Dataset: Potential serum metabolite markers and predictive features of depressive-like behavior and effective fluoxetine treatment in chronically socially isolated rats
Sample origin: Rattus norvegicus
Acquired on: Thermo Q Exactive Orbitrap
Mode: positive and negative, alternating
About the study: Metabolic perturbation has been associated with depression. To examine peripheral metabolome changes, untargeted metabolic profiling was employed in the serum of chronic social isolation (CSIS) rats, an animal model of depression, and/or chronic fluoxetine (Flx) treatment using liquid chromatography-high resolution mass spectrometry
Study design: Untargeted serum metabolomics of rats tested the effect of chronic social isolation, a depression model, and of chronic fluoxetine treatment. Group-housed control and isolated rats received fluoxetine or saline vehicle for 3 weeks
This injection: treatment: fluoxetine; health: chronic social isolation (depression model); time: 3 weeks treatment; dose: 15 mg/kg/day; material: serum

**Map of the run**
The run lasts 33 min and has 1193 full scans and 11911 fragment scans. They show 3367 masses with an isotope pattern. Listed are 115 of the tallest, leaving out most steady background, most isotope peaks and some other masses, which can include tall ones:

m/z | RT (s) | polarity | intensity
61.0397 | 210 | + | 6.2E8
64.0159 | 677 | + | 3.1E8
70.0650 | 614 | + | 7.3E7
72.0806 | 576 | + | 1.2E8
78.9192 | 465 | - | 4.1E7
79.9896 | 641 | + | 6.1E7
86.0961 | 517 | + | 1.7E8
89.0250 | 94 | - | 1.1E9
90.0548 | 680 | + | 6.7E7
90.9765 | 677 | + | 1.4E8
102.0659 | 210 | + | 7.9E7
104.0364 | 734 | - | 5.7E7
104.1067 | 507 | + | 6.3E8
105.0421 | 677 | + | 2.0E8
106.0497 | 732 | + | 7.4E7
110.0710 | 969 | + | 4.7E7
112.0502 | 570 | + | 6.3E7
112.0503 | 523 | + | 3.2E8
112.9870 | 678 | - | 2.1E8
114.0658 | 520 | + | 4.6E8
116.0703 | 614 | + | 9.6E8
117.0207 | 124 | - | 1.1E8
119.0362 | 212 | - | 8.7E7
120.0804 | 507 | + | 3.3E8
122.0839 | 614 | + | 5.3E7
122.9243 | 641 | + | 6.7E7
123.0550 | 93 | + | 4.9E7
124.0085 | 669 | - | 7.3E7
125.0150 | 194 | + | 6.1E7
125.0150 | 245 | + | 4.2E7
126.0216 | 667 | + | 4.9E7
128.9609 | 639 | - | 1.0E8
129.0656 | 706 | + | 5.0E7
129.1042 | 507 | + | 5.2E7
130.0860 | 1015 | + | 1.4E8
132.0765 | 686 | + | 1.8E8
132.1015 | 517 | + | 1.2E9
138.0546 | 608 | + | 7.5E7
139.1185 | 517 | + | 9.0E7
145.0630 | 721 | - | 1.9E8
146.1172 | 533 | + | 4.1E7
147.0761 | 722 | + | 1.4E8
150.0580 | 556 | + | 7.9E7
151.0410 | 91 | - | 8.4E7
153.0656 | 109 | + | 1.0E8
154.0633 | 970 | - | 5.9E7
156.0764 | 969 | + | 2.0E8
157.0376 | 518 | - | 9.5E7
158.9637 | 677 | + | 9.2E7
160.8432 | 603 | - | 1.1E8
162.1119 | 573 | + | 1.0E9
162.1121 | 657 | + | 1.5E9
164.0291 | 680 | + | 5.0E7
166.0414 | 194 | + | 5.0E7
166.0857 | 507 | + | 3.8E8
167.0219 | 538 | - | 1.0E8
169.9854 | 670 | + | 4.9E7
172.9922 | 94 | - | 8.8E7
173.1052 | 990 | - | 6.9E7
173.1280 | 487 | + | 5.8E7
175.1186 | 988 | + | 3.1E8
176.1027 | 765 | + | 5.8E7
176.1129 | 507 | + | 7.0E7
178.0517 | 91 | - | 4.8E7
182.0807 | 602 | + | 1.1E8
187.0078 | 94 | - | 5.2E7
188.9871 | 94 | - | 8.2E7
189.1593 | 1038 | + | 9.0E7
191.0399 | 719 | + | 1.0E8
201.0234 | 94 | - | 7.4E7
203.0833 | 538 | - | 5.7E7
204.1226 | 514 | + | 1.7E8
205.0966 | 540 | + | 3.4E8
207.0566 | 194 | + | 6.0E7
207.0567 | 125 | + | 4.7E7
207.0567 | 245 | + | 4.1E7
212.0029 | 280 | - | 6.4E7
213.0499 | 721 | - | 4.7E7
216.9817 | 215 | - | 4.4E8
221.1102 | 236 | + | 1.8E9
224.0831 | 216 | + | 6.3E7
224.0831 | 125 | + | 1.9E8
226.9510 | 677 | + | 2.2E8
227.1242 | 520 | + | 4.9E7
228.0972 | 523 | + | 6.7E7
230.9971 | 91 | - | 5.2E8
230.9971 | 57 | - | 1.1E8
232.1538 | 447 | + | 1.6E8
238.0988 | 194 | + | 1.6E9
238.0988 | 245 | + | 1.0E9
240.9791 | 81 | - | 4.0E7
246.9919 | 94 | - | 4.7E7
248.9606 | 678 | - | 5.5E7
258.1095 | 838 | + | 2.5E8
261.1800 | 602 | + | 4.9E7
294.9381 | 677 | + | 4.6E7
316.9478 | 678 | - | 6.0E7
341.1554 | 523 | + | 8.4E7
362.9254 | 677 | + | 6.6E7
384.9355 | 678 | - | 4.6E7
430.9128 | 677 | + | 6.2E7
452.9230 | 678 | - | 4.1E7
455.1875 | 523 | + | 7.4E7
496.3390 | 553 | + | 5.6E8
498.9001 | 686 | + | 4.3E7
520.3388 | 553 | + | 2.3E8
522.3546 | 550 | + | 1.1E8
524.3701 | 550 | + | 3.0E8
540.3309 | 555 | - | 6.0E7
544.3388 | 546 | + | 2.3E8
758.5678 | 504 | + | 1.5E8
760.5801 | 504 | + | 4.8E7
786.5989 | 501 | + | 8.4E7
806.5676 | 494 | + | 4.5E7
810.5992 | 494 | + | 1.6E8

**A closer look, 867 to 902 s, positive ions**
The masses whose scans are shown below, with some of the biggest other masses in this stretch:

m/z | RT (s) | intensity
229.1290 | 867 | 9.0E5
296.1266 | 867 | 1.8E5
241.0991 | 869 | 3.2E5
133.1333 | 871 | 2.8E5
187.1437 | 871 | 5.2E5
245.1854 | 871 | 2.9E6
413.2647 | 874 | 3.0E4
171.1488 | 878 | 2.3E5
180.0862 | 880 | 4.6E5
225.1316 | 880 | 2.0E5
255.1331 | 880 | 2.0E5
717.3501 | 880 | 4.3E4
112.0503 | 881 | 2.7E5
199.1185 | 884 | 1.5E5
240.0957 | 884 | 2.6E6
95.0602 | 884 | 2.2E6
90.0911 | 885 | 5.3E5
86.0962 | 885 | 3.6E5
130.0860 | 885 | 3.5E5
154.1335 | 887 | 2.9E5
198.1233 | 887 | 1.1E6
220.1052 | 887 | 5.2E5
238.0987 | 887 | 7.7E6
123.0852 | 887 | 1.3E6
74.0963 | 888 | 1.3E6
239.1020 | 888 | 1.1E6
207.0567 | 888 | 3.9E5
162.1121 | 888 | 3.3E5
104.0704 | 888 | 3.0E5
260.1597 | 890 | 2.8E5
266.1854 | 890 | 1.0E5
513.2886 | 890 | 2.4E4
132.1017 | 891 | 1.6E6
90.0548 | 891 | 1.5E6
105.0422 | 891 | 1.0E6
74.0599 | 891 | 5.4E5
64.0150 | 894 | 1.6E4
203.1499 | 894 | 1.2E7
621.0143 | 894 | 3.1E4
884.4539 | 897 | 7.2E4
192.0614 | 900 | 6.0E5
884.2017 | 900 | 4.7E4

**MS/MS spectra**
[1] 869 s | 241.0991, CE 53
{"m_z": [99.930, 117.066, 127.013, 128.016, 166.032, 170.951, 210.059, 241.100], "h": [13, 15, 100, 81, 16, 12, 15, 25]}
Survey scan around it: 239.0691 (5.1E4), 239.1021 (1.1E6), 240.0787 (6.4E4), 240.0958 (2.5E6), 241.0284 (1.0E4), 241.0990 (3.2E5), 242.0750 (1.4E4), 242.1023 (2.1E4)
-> Neutral losses: CH5N to 210.059. No formula scored well. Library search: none.

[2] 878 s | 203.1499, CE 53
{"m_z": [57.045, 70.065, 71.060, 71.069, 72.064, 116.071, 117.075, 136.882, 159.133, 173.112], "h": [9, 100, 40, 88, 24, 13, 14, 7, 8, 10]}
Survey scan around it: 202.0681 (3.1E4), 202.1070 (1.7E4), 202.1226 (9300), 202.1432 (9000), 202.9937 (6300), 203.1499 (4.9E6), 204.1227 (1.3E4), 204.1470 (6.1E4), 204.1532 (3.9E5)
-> Ion C8H19N4O2+, likely [M+H]+ of C8H18N4O2; structure open. Likely class: Carboxylic acids and derivatives.
Possible structures for C8H18N4O2 [M+H]+ (probability):
- Symmetric dimethylarginine, CN=C(NC)NCCCC(N)C(=O)O: 0.38
- C[N+](C)=C(N)NCCCC(N)C(=O)[O-]: 0.05
- something else: 0.57
Fragment ions:
- m/z 57.045 C2H5N2+ (loss of C6H14N2O2)
- m/z 70.065 C4H8N+ (loss of C4H11N3O2)
- m/z 71.060 C3H7N2+ (loss of C5H12N2O2)
- m/z 116.071 C5H10NO2+ (loss of C3H9N3)

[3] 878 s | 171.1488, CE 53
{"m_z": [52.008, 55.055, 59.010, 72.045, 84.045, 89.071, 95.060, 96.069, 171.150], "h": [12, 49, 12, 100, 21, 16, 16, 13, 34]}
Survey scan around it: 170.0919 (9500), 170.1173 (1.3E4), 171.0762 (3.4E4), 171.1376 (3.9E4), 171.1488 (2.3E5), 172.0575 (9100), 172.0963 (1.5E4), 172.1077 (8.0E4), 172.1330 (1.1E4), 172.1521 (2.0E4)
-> Ion C9H19N2O+, likely [M+H]+ of C9H18N2O; structure open.
Possible structures for C9H18N2O [M+H]+ (probability):
- 3-Cyclohexyl-1,1-dimethylurea, CN(C)C(=O)NC1CCCCC1: 0.15
- N,N,4,4,6-pentamethyl-5,6-dihydro-1,3-oxazin-2-amine, CC1CC(C)(C)N=C(N(C)C)O1: 0.13
- something else: 0.72
Fragment ions:
- m/z 55.055 C4H7+ (loss of C5H12N2O)
- m/z 72.045 C3H6NO+ (loss of C6H13N)
- m/z 84.045 C4H6NO+ (loss of C5H13N)
- m/z 89.071 C3H9N2O+ (loss of C6H10)
- m/z 171.150 C9H19N2O+ (precursor)

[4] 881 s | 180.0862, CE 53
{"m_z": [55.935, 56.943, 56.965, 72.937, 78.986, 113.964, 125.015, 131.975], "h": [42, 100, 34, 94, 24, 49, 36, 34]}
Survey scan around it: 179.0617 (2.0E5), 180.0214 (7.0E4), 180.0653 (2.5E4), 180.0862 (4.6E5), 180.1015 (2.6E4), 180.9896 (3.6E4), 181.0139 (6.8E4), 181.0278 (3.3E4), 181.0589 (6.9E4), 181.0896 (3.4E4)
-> Reads as inorganic or metal-containing ion.

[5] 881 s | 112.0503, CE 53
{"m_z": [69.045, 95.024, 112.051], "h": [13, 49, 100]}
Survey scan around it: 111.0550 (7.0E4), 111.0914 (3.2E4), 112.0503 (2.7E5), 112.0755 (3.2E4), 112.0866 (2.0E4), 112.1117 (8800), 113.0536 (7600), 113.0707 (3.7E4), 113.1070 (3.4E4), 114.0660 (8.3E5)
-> Ion C4H6N3O+, likely [M+H]+ of C4H5N3O; structure open.
Possible structures for C4H5N3O [M+H]+ (probability):
- Cytosine, N=c1ccnc(O)[nH]1: 0.26
- 4-methanimidoyl-1,3-dihydroimidazol-2-one, N=Cc1c[nH]c(=O)[nH]1: 0.03
- something else: 0.71
Fragment ions:
- m/z 69.045 C3H5N2+ (loss of HNCO)
- m/z 95.024 C4H3N2O+ (loss of NH3)
- m/z 112.051 C4H6N3O+ (precursor)

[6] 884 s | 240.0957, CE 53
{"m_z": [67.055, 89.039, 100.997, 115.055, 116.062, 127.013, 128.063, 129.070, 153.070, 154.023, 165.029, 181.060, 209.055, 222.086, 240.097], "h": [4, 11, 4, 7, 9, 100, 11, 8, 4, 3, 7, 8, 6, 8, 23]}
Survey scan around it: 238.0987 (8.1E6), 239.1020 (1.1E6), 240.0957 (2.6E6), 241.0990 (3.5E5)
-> Composition C13H17ClNO+; not identified further. What was isolated is the M+2 isotope of that ion.

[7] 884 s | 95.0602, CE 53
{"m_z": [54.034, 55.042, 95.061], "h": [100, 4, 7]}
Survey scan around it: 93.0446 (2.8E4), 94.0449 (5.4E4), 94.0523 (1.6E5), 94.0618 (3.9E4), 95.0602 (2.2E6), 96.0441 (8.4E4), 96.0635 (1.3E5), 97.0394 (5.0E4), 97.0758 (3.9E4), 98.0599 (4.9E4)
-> Composition C5H7N2+; not identified further. Possibly formed in the source.
Fragment ions:
- m/z 54.034 C3H4N+ (loss of C2H3N)
- m/z 95.061 C5H7N2+ (precursor)

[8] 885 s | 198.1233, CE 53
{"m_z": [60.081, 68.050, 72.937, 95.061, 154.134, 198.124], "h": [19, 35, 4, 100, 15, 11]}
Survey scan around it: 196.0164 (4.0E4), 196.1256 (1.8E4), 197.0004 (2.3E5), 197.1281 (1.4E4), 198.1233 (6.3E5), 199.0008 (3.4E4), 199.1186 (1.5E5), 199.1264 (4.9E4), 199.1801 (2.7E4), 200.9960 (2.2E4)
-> Likely Hercynine, C[N+](C)(C)C(Cc1cnc[nH]1)C(=O)[O-] (C9H15N3O2, [M+H]+). Likely class: Carboxylic acids and derivatives.
Possible structures for C9H15N3O2 [M+H]+ (probability):
- Hercynine, C[N+](C)(C)C(Cc1cnc[nH]1)C(=O)[O-]: 0.70
- something else: 0.30
Fragment ions:
- m/z 60.081 C3H10N+ protonated trimethylamine
- m/z 68.050 C4H6N+ (loss of C5H10N2O2)
- m/z 95.061 C5H7N2+ (loss of C4H9NO2)
- m/z 154.134 C8H16N3+ (loss of CO2)
- m/z 198.124 C9H16N3O2+ (precursor)

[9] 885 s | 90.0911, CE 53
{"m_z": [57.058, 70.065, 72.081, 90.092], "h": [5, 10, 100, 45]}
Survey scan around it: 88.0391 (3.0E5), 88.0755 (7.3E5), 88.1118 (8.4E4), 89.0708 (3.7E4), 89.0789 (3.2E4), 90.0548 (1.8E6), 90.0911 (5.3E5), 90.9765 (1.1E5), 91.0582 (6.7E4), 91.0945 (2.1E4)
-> Tentatively Dimethylethanolamine, CN(C)CCO (C4H11NO, [M+H]+). Likely class: Organonitrogen compounds. The spectrum may be mixed.
Possible structures for C4H11NO [M+H]+ (probability):
- Dimethylethanolamine, CN(C)CCO: 0.58
- something else: 0.42
Fragment ions:
- m/z 72.081 C4H10N+ (loss of H2O)
- m/z 90.092 C4H12NO+ (precursor)

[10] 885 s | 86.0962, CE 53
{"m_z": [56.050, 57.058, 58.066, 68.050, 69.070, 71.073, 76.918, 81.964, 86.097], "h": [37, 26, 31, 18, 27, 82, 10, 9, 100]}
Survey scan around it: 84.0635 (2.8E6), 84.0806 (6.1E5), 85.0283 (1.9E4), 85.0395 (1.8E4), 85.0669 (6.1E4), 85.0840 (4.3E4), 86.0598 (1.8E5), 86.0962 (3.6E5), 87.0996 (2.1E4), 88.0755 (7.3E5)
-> Composition C5H12N+; not identified further.
Fragment ions:
- m/z 56.050 C3H6N+ (loss of C2H6)
- m/z 58.066 C3H8N+ (loss of C2H4)
- m/z 69.070 C5H9+ (loss of NH3)
- m/z 86.097 C5H12N+ (precursor)

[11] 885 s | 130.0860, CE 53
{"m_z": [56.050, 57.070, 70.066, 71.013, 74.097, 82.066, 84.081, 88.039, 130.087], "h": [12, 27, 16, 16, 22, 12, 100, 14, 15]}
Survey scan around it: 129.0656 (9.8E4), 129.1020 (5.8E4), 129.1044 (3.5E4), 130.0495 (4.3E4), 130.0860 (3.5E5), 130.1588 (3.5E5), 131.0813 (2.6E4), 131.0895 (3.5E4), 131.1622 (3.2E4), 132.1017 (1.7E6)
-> Ion C6H12NO2+, likely [M+H]+ of C6H11NO2; structure open. Likely class: Carboxylic acids and derivatives.
Possible structures for C6H11NO2 [M+H]+ (probability):
- Pipecolic acid, O=C(O)C1CCCCN1: 0.17
- 2-iminohexanoic acid, CCCCC(=N)C(=O)O: 0.04
- something else: 0.79
Fragment ions:
- m/z 56.050 C3H6N+ (loss of C3H6O2)
- m/z 57.070 C4H9+ (loss of C2H3NO2)
- m/z 70.066 C4H8N+ (loss of C2H4O2)
- m/z 71.013 C3H3O2+ (loss of C3H9N)
- m/z 74.097 C4H12N+ (loss of C2O2)
- m/z 82.066 C5H8N+ (loss of CH4O2)
- m/z 84.081 C5H10N+ (loss of CH2O2)
- m/z 88.039 C3H6NO2+ (loss of C3H6)
- m/z 130.087 C6H12NO2+ (precursor)

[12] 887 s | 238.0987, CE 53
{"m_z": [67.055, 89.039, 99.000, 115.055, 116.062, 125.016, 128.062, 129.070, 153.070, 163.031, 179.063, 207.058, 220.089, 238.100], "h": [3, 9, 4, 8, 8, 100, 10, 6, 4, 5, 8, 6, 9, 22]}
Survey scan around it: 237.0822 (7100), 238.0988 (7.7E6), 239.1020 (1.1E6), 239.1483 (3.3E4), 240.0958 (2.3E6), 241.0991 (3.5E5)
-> C13H16ClNO, seen as [M+H]+. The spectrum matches Ketamine, CNC1(c2ccccc2Cl)CCCCC1=O (MSI level 2). Class: Benzenoids / Benzene and substituted derivatives.
Fragment ions:
- m/z 67.055 C5H7+ (loss of C8H10ClNO)
- m/z 89.039 C7H5+ (loss of C6H12ClNO)
- m/z 99.000 C5H4Cl+ (loss of C8H13NO)
- m/z 115.055 C9H7+ (loss of C4H10ClNO)
- m/z 125.016 C7H6Cl+ chlorobenzyl
- m/z 128.062 C10H8+•
- m/z 129.070 C10H9+ (loss of C3H8ClNO)
- m/z 163.031 C10H8Cl+ (loss of C3H9NO)
- m/z 238.100 C13H17ClNO+ (precursor)

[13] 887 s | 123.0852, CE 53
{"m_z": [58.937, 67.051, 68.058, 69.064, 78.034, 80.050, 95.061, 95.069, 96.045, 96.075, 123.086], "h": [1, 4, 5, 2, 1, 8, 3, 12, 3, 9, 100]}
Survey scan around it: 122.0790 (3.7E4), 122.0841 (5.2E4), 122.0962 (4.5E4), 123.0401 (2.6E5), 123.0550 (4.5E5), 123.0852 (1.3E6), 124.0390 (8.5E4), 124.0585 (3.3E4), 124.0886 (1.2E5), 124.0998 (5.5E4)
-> Neutral losses: HCN to 96.075. No formula scored well. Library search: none.

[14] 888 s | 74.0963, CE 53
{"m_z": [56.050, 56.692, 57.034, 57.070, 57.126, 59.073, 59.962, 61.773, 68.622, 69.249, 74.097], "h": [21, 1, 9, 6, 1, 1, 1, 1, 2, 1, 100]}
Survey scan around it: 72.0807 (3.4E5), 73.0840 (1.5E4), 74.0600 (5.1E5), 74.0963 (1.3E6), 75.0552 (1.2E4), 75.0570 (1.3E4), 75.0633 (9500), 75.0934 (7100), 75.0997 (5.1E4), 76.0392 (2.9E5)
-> Ion formula probably C4H12N+.

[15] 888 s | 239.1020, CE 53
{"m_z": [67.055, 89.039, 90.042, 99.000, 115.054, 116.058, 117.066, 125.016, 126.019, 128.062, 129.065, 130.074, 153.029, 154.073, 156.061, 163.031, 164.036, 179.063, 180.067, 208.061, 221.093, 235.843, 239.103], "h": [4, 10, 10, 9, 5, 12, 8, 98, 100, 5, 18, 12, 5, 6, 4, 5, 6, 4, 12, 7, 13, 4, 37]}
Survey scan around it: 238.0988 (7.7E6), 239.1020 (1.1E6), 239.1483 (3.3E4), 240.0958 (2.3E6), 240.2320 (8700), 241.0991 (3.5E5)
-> Composition C13H17ClNO+; not identified further. What was isolated is the M+1 isotope of that ion.

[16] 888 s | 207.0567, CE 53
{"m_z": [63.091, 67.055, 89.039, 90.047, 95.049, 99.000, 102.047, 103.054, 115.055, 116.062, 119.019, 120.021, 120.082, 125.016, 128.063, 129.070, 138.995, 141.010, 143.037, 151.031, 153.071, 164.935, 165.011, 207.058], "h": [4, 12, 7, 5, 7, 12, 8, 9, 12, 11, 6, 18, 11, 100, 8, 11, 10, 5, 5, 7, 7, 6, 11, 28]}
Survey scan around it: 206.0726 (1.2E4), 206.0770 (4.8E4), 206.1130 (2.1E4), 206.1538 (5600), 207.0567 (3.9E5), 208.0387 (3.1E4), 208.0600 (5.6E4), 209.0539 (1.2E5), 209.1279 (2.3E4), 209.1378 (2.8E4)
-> Level 4: C12H12ClO+.
Fragment ions:
- m/z 67.055 C5H7+ (loss of C7H5ClO)
- m/z 89.039 C7H5+ (loss of C5H7ClO)
- m/z 95.049 C6H7O+ (loss of C6H5Cl)
- m/z 99.000 C5H4Cl+ (loss of C7H8O)
- m/z 103.054 C8H7+ (loss of C4H5ClO)
- m/z 115.055 C9H7+ (loss of C3H5ClO)
- m/z 116.062 C9H8+•
- m/z 125.016 C7H6Cl+ (loss of C5H6O)
- m/z 129.070 C10H9+ (loss of C2H3ClO)
- m/z 138.995 C7H4ClO+ (loss of C5H8)
- m/z 141.010 C7H6ClO+ (loss of C5H6)
- m/z 151.031 C9H8Cl+ (loss of C3H4O)
- m/z 153.071 C12H9+
- m/z 165.011 C9H6ClO+ (loss of C3H6)
- m/z 207.058 C12H12ClO+ (precursor)

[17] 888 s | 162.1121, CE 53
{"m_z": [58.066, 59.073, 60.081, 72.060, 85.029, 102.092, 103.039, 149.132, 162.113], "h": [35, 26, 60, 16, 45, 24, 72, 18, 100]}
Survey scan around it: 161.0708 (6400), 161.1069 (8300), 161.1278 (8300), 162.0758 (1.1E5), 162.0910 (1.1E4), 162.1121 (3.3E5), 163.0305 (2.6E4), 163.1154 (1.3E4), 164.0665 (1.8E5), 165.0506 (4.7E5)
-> Composition C7H16NO3+; not identified further. Likely class: Organonitrogen compounds.
Fragment ions:
- m/z 58.066 C3H8N+ (loss of C4H8O3)
- m/z 60.081 C3H10N+ (loss of C4H6O3)
- m/z 85.029 C4H5O2+
- m/z 102.092 C5H12NO+ (loss of C2H4O2)
- m/z 103.039 C4H7O3+ (loss of C3H9N)
- m/z 162.113 C7H16NO3+ (precursor)

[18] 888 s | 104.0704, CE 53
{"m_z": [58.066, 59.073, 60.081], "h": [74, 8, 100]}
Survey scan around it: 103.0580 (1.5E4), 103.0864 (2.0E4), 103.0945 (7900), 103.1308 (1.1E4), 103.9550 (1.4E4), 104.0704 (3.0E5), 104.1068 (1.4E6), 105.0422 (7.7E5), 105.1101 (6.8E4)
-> Ion C4H10NO2+, likely [M+H]+ of C4H9NO2; structure open. The spectrum may be mixed.
Fragment ions:
- m/z 58.066 C3H8N+ (loss of CH2O2)
- m/z 60.081 C3H10N+ (loss of CO2)

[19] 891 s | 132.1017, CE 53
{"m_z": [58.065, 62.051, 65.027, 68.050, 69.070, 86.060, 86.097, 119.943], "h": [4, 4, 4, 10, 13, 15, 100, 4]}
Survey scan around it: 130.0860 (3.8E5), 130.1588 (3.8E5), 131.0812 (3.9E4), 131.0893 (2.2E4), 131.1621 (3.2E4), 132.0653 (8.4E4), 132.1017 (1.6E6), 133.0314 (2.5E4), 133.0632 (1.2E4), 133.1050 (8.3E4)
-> Tentatively Isoleucine, CCC(C)C(N)C(=O)O or a related isomer (C6H13NO2, [M+H]+). Likely class: Carboxylic acids and derivatives.
Possible structures for C6H13NO2 [M+H]+ (probability):
- Isoleucine, CCC(C)C(N)C(=O)O: 0.26
- Leucine, CC(C)CC(N)C(=O)O: 0.09
- Norleucine, CCCCC(N)C(=O)O: 0.03
- something else: 0.62
Fragment ions:
- m/z 58.065 C3H8N+ (loss of C3H6O2)
- m/z 68.050 C4H6N+
- m/z 69.070 C5H9+ (loss of CH5NO2)
- m/z 86.060 C4H8NO+ (loss of C2H6O)
- m/z 86.097 C5H12N+ (loss of CH2O2)

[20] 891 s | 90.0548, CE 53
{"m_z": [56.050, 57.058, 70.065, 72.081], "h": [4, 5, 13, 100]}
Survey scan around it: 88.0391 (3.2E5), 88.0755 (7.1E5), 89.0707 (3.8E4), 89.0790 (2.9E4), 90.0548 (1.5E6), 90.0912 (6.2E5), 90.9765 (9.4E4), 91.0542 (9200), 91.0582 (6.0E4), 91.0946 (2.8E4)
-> Ion formula probably C3H8NO2+. Much of the strong signal is not assigned to this ion.

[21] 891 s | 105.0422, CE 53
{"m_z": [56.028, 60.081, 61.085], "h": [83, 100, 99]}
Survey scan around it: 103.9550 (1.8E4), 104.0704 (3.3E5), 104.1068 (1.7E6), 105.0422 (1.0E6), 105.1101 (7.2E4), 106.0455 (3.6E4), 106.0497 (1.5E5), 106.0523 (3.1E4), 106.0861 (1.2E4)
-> Ion formula probably C4H6N2Na+. This ion alone may not settle the call.

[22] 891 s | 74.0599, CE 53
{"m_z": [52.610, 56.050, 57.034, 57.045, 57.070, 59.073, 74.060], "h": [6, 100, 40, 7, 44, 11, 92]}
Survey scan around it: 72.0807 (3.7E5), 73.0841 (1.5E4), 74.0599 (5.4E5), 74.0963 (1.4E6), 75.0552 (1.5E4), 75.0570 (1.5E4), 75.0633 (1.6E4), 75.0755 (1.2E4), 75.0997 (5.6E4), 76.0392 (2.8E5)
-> Ion C3H8NO+, likely [M+H]+ of C3H7NO; structure open. The spectrum may be mixed.
Possible structures for C3H7NO [M+H]+ (probability):
- Aminoacetone, CC(=O)CN: 0.31
- something else: 0.69
Fragment ions:
- m/z 56.050 C3H6N+ (loss of H2O)
- m/z 57.034 C3H5O+ (loss of NH3)
- m/z 74.060 C3H8NO+ (precursor)

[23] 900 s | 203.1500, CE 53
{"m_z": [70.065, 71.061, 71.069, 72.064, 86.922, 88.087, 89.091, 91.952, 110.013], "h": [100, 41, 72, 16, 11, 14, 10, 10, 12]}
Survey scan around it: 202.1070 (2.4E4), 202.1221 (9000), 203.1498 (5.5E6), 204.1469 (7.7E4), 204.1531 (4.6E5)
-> Ion C8H19N4O2+, likely [M+H]+ of C8H18N4O2; structure open. Likely class: Carboxylic acids and derivatives.
Possible structures for C8H18N4O2 [M+H]+ (probability):
- Symmetric dimethylarginine, CN=C(NC)NCCCC(N)C(=O)O: 0.38
- C[N+](C)=C(N)NCCCC(N)C(=O)[O-]: 0.05
- something else: 0.57
Fragment ions:
- m/z 70.065 C4H8N+ (loss of C4H11N3O2)
- m/z 71.061 C3H7N2+ (loss of C5H12N2O2)
- m/z 88.087 C3H10N3+ (loss of C5H9NO2)

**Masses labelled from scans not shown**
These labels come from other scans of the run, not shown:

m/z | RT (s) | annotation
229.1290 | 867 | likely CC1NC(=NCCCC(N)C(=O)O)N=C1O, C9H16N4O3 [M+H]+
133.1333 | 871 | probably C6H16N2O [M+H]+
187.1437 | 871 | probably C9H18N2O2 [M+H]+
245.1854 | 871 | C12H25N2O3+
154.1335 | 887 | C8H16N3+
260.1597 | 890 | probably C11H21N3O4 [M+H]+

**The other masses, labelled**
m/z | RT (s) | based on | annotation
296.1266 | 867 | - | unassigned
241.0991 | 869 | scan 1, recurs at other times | unassigned (perhaps background, or a peak's tail)
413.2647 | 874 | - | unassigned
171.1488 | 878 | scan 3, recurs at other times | probably C9H18N2O [M+H]+ (perhaps background, or a peak's tail)
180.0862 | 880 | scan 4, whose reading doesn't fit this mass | unassigned
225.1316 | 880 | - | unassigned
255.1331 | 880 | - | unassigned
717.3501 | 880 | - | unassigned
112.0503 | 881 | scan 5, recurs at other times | probably C4H5N3O [M+H]+ (perhaps background, or a peak's tail)
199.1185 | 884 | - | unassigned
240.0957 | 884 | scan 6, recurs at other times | perhaps an isotope peak of C13H17ClNO+ (perhaps background, or a peak's tail)
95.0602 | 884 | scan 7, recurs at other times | C5H7N2+ (perhaps background, or a peak's tail)
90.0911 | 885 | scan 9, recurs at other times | tentatively Dimethylethanolamine, C4H11NO [M+H]+ (the spectrum may be mixed) (perhaps background, or a peak's tail)
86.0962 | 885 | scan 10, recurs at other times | C5H12N+ (perhaps background, or a peak's tail)
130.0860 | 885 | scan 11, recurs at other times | probably C6H11NO2 [M+H]+ (perhaps background, or a peak's tail)
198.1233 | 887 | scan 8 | likely Hercynine, C9H15N3O2 [M+H]+
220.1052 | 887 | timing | probably [M+Na]+ of the molecule that gives 198.1233 (likely Hercynine)
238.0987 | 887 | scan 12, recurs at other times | putatively Ketamine, C13H16ClNO [M+H]+ (perhaps background, or a peak's tail)
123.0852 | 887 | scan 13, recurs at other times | unassigned (perhaps background, or a peak's tail)
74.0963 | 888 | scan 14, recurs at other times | tentatively C4H12N+ (perhaps background, or a peak's tail)
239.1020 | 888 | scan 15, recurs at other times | perhaps an isotope peak of C13H17ClNO+ (perhaps background, or a peak's tail)
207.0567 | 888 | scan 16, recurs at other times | C12H12ClO+ (perhaps background, or a peak's tail)
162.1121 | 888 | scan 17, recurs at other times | C7H16NO3+ (perhaps background, or a peak's tail)
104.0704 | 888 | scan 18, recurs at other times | probably C4H9NO2 [M+H]+ (the spectrum may be mixed) (perhaps background, or a peak's tail)
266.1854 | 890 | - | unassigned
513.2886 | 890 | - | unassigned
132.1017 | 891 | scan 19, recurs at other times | tentatively Isoleucine or an isomer, C6H13NO2 [M+H]+ (perhaps background, or a peak's tail)
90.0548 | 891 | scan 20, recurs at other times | tentatively C3H8NO2+ (the spectrum may be mixed) (perhaps background, or a peak's tail)
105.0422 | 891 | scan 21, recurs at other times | tentatively C4H6N2Na+ (perhaps background, or a peak's tail)
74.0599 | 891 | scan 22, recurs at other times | probably C3H7NO [M+H]+ (the spectrum may be mixed) (perhaps background, or a peak's tail)
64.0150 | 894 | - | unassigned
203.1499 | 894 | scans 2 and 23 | probably C8H18N4O2 [M+H]+
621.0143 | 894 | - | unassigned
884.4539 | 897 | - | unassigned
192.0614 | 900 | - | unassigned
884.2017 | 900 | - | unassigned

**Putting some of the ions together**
- At 887 s, 2 masses probably come from one molecule, likely Hercynine (C9H15N3O2): 198.1233 [M+H]+ and 220.1052 [M+Na]+.